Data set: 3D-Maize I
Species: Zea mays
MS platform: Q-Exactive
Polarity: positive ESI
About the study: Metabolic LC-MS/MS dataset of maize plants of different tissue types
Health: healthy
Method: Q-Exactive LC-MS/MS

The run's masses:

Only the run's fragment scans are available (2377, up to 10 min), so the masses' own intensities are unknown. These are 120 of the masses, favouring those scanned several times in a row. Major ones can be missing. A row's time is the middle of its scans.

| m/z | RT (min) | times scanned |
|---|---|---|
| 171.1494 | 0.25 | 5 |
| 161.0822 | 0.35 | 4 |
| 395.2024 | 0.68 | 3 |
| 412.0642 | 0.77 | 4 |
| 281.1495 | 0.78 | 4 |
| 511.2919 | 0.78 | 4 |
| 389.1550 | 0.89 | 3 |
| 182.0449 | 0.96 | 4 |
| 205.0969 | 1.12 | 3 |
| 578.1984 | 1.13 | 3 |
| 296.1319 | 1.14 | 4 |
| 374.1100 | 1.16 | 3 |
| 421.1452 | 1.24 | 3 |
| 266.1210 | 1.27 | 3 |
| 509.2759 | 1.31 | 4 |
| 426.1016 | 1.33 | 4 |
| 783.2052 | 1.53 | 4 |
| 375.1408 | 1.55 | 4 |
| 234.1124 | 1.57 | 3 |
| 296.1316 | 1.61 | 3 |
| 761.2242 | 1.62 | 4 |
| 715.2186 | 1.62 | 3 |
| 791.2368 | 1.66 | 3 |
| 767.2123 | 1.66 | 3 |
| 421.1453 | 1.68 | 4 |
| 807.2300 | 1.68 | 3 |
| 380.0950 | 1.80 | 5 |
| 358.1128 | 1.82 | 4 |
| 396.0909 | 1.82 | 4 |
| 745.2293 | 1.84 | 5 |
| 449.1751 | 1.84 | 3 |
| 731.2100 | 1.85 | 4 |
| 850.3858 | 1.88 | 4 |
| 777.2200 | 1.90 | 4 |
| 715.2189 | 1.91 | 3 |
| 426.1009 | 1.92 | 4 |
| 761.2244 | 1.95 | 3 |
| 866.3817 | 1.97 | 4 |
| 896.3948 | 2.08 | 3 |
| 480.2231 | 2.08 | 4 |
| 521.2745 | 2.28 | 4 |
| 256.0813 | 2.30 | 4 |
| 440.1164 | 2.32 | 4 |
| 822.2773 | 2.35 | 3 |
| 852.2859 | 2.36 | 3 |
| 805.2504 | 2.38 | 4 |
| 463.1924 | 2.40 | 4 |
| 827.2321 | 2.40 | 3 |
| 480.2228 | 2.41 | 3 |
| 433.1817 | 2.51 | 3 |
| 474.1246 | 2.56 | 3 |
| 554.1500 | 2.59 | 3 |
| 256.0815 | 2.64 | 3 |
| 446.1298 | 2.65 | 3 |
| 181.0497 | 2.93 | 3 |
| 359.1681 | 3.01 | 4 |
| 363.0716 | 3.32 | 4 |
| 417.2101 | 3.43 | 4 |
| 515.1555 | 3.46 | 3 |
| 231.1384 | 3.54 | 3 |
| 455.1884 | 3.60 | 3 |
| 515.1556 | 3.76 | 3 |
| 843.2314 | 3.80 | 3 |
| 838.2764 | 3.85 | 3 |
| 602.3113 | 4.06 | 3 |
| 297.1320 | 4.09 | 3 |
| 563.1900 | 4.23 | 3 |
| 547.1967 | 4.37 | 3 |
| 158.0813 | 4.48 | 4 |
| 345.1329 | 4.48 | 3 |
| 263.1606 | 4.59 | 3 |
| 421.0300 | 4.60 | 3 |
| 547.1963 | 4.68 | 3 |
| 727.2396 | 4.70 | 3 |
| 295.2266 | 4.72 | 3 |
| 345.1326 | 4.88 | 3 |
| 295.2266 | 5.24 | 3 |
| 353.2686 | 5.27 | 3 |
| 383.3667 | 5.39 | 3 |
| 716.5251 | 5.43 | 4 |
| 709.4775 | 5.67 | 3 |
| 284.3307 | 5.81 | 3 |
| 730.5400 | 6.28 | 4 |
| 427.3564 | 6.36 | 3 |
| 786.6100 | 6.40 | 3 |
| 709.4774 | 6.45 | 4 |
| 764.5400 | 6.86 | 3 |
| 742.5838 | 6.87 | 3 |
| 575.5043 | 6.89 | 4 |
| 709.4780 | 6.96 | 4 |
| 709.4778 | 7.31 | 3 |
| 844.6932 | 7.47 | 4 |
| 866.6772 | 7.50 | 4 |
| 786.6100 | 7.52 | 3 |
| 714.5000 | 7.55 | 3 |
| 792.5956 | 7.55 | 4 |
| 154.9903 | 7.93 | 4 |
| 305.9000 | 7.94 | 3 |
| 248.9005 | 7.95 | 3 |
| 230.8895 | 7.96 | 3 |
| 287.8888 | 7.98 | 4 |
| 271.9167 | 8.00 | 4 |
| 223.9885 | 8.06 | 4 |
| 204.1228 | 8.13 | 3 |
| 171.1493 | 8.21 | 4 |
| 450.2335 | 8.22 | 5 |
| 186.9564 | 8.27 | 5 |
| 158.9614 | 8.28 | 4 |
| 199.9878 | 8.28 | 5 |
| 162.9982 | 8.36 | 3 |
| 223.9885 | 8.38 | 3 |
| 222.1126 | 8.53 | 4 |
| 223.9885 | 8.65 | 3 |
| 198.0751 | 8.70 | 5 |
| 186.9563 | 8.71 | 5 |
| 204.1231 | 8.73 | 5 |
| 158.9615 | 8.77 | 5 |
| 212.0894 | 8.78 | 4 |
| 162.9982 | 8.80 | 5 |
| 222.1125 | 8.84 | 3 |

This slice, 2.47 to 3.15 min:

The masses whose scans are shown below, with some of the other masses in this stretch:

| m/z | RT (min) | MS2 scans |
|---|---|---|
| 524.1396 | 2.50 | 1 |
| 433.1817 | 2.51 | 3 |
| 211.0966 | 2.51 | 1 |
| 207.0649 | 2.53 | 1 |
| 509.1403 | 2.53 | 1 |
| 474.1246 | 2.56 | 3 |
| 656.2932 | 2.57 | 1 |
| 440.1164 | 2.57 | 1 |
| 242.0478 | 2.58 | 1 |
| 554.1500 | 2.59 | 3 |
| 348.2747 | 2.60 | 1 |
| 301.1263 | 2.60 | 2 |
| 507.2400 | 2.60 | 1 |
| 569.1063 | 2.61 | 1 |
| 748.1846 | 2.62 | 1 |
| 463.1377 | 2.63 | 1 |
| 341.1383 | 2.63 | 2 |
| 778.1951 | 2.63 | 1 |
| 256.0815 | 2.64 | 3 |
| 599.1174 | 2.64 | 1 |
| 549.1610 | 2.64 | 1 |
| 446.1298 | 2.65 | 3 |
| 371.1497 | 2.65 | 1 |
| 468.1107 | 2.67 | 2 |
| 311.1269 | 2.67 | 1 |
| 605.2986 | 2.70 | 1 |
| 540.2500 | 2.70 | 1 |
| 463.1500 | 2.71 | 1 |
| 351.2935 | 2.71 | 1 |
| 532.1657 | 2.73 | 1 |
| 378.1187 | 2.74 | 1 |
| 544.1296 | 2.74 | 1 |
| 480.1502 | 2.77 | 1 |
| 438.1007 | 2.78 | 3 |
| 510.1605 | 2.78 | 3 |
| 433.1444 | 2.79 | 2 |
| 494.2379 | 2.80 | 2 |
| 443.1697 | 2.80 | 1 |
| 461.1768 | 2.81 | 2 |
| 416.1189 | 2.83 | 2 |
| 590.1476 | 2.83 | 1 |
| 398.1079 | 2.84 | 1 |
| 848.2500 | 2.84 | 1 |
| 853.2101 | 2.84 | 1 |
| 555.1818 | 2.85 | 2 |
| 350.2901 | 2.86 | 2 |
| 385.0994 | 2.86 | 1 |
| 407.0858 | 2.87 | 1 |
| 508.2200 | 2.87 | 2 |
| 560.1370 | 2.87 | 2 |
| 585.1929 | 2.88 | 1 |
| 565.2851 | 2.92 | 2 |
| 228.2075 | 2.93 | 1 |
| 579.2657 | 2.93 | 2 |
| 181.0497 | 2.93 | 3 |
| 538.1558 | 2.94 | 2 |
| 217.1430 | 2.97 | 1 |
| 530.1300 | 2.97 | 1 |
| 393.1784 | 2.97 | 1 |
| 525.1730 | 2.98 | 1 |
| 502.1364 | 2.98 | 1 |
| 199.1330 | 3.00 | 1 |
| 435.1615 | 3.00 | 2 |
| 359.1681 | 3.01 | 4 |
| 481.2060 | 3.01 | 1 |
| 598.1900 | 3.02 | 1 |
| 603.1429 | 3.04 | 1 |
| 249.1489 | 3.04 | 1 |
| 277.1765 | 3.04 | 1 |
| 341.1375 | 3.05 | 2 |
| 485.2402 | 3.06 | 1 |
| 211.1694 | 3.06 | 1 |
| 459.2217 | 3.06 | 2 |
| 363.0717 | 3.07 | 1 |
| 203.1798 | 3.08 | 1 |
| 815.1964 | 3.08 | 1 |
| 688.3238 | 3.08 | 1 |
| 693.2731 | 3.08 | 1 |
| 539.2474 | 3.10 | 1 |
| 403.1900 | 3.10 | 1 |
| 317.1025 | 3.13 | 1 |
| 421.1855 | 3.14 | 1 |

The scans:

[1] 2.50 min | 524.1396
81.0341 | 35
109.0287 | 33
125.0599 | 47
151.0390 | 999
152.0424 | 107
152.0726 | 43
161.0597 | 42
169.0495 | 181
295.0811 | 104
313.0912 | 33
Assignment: The ion is C23H26NO13+.
Peaks: 125.0599: C7H9O2+; 151.0390: C8H7O3+; 161.0597: C10H9O2+; 169.0495: C8H9O4+; 295.0811: C14H15O7+

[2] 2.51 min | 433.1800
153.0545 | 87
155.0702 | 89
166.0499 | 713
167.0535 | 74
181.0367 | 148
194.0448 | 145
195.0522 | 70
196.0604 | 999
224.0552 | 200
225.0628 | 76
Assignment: C18H29N2O10+; most likely C18H25NO10 as [M+NH4]+. No structure assigned.
Peaks: 153.0545: C8H9O3+; 155.0702: C8H11O3+; 166.0499: C8H8NO3+; 181.0367: C8H7NO4+•; 194.0448: C9H8NO4+; 196.0604: C9H10NO4+; 224.0552: C10H10NO5+

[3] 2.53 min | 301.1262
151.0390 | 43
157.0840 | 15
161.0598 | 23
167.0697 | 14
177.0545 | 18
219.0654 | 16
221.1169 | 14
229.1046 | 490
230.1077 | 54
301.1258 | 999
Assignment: C12H22NaO7+; most likely C12H22O7 as [M+Na]+. No structure assigned.
Peaks: 151.0390: C8H7O3+; 161.0598: C10H9O2+; 229.1046: C9H18NaO5+; 301.1258: precursor

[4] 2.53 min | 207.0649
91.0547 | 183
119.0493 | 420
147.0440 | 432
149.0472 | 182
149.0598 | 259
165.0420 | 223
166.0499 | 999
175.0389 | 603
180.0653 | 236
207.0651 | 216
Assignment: Best ion formula, uncertain: C11H11O4+.
Peaks: 91.0547: C7H7+; 119.0493: C8H7O+; 147.0440: C9H7O2+; 149.0598: C9H9O2+; 175.0389: C10H7O3+; 207.0651: precursor
Possible structures for C11H12O5 [M+H-H2O]+ (probability): Sinapic acid, COc1cc(C=CC(=O)O)cc(OC)c1O (20%); not listed (80%)

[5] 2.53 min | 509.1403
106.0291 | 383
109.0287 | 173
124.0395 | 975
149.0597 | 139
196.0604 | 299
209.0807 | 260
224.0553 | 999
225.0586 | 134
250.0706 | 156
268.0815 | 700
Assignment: Ranked ion formulas (unconfirmed): C22H25N2O12+ 0.42. Small ions: 109.0287 C6H5O2+.

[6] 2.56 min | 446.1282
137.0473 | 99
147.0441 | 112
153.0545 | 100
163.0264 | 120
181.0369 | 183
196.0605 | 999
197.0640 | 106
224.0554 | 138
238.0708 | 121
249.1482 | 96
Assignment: C18H24NO12+; most likely C18H23NO12 as [M+H]+. No structure assigned.
Peaks: 147.0441: C9H7O2+; 153.0545: C8H9O3+; 163.0264: C8H5NO3+•; 181.0369: C8H7NO4+•; 196.0605: C9H10NO4+; 224.0554: C10H10NO5+; 238.0708: C11H12NO5+; 249.1482: C15H21O3+

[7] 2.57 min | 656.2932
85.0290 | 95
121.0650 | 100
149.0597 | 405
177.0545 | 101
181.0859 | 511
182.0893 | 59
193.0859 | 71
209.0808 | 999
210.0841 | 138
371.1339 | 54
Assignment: C31H46NO14+; most likely C31H42O14 as [M+NH4]+. No structure assigned.
Peaks: 85.0290: C4H5O2+; 121.0650: C8H9O+; 149.0597: C9H9O2+; 177.0545: C10H9O3+; 181.0859: C10H13O3+; 193.0859: C11H13O3+; 209.0808: C11H13O4+; 371.1339: C17H23O9+

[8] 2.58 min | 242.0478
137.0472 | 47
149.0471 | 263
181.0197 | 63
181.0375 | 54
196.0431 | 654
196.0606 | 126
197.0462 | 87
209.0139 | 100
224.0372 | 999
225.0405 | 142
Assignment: C10H12NO4S+; most likely C10H11NO4S as [M+H]+. No structure assigned.
Peaks: 149.0471: C8H7NO2+•; 196.0431: C9H10NO2S+; 196.0606: C9H10NO4+; 209.0139: C9H7NO3S+•; 224.0372: C10H10NO3S+

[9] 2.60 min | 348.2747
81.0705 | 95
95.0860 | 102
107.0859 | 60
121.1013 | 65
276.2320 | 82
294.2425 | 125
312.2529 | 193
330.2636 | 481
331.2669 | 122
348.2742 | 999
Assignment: C18H38NO5+; most likely C18H37NO5 as [M+H]+. No structure assigned.
Peaks: 81.0705: C6H9+; 95.0860: C7H11+; 107.0859: C8H11+; 121.1013: C9H13+; 276.2320: C18H30NO+; 294.2425: C18H32NO2+; 312.2529: C18H34NO3+; 330.2636: C18H36NO4+; 348.2742: precursor

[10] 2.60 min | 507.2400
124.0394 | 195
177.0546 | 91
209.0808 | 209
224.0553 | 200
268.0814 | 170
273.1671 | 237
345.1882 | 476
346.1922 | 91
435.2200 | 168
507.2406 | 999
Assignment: Losses from the precursor: C6H10O5 to 345.1882.

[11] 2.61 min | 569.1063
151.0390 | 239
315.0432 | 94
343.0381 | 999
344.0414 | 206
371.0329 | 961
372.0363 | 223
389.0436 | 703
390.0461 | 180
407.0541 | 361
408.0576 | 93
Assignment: Losses from the precursor: C6H10O5 to 407.0541, C6H12O6 to 389.0436.

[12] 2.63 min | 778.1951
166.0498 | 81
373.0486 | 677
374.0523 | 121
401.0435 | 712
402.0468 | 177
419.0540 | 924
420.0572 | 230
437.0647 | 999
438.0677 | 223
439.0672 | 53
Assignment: Best ion formula, uncertain: C32H41ClNO19+.
Peaks: 166.0498: C8H8NO3+; 437.0647: C20H18ClO9+

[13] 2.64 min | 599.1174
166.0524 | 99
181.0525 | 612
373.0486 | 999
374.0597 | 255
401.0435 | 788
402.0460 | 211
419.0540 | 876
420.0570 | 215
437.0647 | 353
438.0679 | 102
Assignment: Losses from the precursor: C6H10O5 to 437.0647, C6H12O6 to 419.0540.

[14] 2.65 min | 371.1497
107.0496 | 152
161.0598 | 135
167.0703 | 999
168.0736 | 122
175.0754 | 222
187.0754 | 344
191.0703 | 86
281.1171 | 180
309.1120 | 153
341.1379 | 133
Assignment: Best ion formula, uncertain: C21H23O6+.
Peaks: 107.0496: C7H7O+; 161.0598: C10H9O2+; 167.0703: C9H11O3+; 175.0754: C11H11O2+; 187.0754: C12H11O2+; 191.0703: C11H11O3+; 281.1171: C18H17O3+; 309.1120: C19H17O4+; 341.1379: C20H21O5+

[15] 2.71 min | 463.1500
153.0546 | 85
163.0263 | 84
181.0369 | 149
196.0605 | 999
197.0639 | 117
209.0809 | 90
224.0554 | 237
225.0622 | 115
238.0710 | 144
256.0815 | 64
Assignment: Ranked ion formulas (unconfirmed): C17H27N4O9S+ 0.13.

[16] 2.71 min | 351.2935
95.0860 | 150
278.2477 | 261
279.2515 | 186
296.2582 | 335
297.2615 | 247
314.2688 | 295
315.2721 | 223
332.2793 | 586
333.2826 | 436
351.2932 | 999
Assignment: C18H40NO5+; most likely C18H39NO5 as [M+H]+. No structure assigned. The selected precursor is its M+1 isotope peak.

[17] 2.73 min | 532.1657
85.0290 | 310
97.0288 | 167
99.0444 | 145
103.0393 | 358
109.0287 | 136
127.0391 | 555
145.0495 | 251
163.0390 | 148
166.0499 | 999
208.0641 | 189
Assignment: C22H30NO14+; most likely C22H29NO14 as [M+H]+. No structure assigned.
Peaks: 85.0290: C4H5O2+; 97.0288: C5H5O2+; 99.0444: C5H7O2+; 103.0393: C4H7O3+; 109.0287: C6H5O2+; 127.0391: C6H7O3+; 145.0495: C6H9O4+; 163.0390: C9H7O3+; 166.0499: C8H8NO3+

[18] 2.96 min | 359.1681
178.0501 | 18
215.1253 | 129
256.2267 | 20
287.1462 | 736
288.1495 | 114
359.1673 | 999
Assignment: C15H28NaO8+; most likely C15H28O8 as [M+Na]+. No structure assigned. This ion alone may not settle the call.
Peaks: 215.1253: C9H20NaO4+; 287.1462: C12H24NaO6+; 359.1673: precursor

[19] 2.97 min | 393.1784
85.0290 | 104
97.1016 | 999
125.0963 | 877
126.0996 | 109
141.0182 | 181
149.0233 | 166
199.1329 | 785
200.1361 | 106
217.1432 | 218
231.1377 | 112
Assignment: Small ions: 97.1016 C7H13+, 85.0290 C4H5O2+.

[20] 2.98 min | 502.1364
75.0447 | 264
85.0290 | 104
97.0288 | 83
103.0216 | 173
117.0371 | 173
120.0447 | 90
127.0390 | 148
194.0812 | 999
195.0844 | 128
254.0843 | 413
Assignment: Small ions: 97.0288 C5H5O2+, 85.0290 C4H5O2+, 75.0447 C3H7O2+.

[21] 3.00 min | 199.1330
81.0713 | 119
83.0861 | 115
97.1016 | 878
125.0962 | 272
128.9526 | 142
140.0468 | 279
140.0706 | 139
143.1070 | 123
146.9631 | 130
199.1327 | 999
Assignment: Best ion formula, uncertain: C11H19O3+.
Peaks: 83.0861: C6H11+; 97.1016: C7H13+; 125.0962: C8H13O+; 143.1070: C8H15O2+; 199.1327: precursor

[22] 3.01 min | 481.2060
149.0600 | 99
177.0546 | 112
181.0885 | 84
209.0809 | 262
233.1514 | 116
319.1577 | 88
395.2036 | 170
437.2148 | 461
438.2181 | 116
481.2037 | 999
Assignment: Best ion formula, uncertain: C22H34NaO10+. This scan alone may not settle the call.
Peaks: 149.0600: C9H9O2+; 177.0546: C10H9O3+; 209.0809: C11H13O4+; 233.1514: C13H22NaO2+; 395.2036: C19H32NaO7+; 437.2148: C21H34NaO8+; 481.2037: precursor

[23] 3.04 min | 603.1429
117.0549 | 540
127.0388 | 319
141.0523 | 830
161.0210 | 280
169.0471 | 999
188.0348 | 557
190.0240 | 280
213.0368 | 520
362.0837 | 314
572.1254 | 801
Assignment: Small ions: 117.0549 C5H9O3+.

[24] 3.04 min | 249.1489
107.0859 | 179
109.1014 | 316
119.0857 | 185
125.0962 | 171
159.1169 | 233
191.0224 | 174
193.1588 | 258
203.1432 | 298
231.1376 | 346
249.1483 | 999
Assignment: The ion is C15H21O3+.

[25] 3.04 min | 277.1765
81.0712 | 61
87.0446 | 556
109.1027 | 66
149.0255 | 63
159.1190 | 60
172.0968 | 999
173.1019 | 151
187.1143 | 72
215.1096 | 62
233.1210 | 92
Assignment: Best ion formula, uncertain: C12H25N2O5+. This scan alone may not settle the call.
Peaks: 87.0446: C4H7O2+; 172.0968: C8H14NO3+

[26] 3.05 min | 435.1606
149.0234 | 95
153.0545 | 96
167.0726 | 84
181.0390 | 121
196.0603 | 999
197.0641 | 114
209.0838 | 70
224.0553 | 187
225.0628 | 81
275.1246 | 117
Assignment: C17H27N2O11+; most likely C17H23NO11 as [M+NH4]+. No structure assigned.
Peaks: 149.0234: C8H5O3+; 153.0545: C8H9O3+; 196.0603: C9H10NO4+; 224.0553: C10H10NO5+; 275.1246: C11H19N2O6+
Possible structures for C17H23NO11 [M+NH4]+ (probability): HDM2BOA-glucoside, COc1ccc2c(c1OC)OC(OC1OC(CO)C(O)C(O)C1O)C(=O)N2OC (48%); not listed (52%)

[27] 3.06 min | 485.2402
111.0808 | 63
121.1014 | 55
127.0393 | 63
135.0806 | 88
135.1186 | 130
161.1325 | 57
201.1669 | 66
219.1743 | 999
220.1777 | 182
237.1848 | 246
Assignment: The ion is C24H37O10+.
Peaks: 111.0808: C7H11O+; 121.1014: C9H13+; 127.0393: C6H7O3+; 135.0806: C9H11O+; 161.1325: C12H17+; 219.1743: C15H23O+; 237.1848: C15H25O2+

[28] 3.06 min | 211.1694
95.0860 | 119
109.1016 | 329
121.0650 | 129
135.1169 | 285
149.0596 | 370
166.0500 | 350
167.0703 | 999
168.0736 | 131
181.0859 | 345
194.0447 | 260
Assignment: Best ion formula, uncertain: C13H23O2+. Some main peaks are unassigned, so the spectrum may be mixed.

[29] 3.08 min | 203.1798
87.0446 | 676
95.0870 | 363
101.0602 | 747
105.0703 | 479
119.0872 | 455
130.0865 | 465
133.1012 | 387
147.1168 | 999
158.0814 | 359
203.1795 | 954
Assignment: The ion is C15H23+.

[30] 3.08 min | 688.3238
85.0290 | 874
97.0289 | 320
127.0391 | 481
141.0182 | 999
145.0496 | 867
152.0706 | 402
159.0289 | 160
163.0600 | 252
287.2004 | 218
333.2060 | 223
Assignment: Small ions: 97.0289 C5H5O2+, 85.0290 C4H5O2+.

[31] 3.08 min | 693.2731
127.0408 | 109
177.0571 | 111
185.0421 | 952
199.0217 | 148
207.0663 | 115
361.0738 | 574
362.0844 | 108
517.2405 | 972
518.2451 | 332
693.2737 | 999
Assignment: Best ion formula, uncertain: C32H46NaO15+.
Peaks: 185.0421: C6H10NaO5+; 199.0217: C6H8NaO6+; 207.0663: C11H11O4+; 361.0738: C12H18NaO11+; 517.2405: C26H38NaO9+; 693.2737: precursor

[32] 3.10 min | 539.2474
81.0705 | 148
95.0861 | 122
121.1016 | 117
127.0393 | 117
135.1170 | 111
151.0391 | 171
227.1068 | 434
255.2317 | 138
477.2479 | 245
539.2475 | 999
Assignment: C25H40NaO11+; most likely C25H40O11 as [M+Na]+. No structure assigned. This scan alone may not settle the call.
Peaks: 81.0705: C6H9+; 95.0861: C7H11+; 121.1016: C9H13+; 127.0393: C6H7O3+; 135.1170: C10H15+; 151.0391: C8H7O3+; 227.1068: C15H15O2+; 255.2317: C16H31O2+; 477.2479: C24H38NaO8+; 539.2475: precursor
Possible structures for C25H40O11 [M+Na]+ (probability): CC1=CC(=O)CC(C)(C)C1CCC(C)OC1OC(CO)C(O)C(OC(=O)CC(C)(O)CC(=O)O)C1O (8%); CC1=CC(=O)CC(C)(C)C1CCC(C)OC1OC(COC(=O)CC(C)(O)CC(=O)O)C(O)C(O)C1O (in silico) (7%); not listed (85%)

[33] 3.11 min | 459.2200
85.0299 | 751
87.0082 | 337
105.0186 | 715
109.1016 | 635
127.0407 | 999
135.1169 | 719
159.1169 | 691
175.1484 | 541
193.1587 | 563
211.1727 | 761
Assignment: The ion is C22H35O10+. Class: Fatty Acyls.
Peaks: 87.0082: C3H3O3+; 105.0186: C3H5O4+; 109.1016: C8H13+; 135.1169: C10H15+; 159.1169: C12H15+; 175.1484: C13H19+; 193.1587: C13H21O+

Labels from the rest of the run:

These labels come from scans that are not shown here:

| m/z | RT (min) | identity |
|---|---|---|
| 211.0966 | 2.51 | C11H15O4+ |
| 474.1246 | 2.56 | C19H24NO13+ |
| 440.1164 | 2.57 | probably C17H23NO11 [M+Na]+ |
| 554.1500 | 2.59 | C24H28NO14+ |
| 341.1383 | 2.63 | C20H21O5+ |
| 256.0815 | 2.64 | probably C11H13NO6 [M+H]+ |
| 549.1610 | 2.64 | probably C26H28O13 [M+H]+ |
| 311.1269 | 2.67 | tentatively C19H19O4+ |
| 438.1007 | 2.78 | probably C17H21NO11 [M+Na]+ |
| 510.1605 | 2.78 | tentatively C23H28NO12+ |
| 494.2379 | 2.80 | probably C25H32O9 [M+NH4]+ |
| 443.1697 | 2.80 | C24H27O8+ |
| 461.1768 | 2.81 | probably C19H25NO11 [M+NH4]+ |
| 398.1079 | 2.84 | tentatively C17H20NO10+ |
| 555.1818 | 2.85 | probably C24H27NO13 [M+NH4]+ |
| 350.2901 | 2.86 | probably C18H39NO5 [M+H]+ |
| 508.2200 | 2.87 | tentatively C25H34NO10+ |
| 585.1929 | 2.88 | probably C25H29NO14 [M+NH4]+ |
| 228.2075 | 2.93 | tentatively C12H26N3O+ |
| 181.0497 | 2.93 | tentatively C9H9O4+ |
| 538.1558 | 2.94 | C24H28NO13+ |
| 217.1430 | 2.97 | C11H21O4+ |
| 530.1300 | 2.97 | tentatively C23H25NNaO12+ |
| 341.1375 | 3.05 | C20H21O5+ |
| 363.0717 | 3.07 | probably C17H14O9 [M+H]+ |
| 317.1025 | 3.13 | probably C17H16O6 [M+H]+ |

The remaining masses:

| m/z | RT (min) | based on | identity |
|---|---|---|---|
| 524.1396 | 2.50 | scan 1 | C23H26NO13+ |
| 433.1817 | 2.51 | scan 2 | probably C18H25NO10 [M+NH4]+ |
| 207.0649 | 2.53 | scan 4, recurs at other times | tentatively C11H11O4+ (perhaps background, or a peak's tail) |
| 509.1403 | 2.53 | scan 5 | unknown |
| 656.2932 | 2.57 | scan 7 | probably C31H42O14 [M+NH4]+ |
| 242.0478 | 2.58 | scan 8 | probably C10H11NO4S [M+H]+ |
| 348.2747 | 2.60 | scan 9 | probably C18H37NO5 [M+H]+ |
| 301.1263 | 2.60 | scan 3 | probably C12H22O7 [M+Na]+ |
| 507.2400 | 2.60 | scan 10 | unknown |
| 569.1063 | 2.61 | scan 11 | unknown |
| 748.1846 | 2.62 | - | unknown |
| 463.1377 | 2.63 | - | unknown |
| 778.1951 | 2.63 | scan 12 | tentatively C32H41ClNO19+ |
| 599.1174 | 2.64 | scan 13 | unknown |
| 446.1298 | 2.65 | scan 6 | probably C18H23NO12 [M+H]+ |
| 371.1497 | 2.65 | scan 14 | tentatively C21H23O6+ |
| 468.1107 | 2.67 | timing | probably [M+Na]+ of the molecule that gives 446.1298 (C18H23NO12) |
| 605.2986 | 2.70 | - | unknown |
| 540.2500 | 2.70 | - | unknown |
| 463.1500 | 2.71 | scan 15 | unknown |
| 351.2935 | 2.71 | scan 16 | perhaps an isotope peak of C18H40NO5+ |
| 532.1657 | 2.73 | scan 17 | probably C22H29NO14 [M+H]+ |
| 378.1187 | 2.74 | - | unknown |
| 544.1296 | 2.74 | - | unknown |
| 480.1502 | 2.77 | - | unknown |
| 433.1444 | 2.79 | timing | probably [M+NH4]+ of the molecule that gives 438.1007 (C17H21NO11) |
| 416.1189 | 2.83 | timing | probably [M+H]+ of the molecule that gives 438.1007 (C17H21NO11) |
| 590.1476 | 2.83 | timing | probably [M+Na]+ of the molecule that gives 585.1929 (C25H29NO14) |
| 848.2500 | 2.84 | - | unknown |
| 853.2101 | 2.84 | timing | probably [2M+Na]+ of the molecule that gives 438.1007 (C17H21NO11) |
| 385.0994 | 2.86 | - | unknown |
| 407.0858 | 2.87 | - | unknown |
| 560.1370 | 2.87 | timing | probably [M+Na]+ of the molecule that gives 555.1818 (C24H27NO13) |
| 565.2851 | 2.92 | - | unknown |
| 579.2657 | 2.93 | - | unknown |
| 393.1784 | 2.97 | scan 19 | unknown |
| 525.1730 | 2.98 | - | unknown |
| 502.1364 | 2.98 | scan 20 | unknown |
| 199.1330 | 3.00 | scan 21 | tentatively C11H19O3+ |
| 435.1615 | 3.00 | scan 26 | probably C17H23NO11 [M+NH4]+ |
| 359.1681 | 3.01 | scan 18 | probably C15H28O8 [M+Na]+ |
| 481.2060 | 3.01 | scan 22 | tentatively C22H34NaO10+ |
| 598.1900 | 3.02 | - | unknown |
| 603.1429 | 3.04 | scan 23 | unknown |
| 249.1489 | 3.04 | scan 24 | probably C15H21O3+ |
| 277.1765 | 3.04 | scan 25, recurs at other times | tentatively C12H25N2O5+ (perhaps background, or a peak's tail) |
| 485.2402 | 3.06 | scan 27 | C24H37O10+ |
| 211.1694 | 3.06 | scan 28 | tentatively C13H23O2+ (the spectrum may be mixed) |
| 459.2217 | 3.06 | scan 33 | C22H35O10+ |
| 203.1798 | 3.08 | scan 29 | probably C15H23+ |
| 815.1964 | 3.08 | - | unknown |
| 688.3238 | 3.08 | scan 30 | unknown |
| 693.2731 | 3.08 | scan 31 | tentatively C32H46NaO15+ |
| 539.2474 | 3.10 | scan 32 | probably C25H40O11 [M+Na]+ |
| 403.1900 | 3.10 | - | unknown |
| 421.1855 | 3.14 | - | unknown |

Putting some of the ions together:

- At 2.65 min, 2 masses probably come from one molecule, C18H23NO12: 446.1298 [M+H]+ and 468.1107 [M+Na]+.
- At 2.78 min, 4 masses probably come from one molecule, C17H21NO11: 438.1007 [M+Na]+, 416.1189 [M+H]+, 433.1444 [M+NH4]+ and 853.2101 [2M+Na]+.
- At 2.85 min, 2 masses probably come from one molecule, C24H27NO13: 555.1818 [M+NH4]+ and 560.1370 [M+Na]+.
- At 2.88 min, 2 masses probably come from one molecule, C25H29NO14: 585.1929 [M+NH4]+ and 590.1476 [M+Na]+.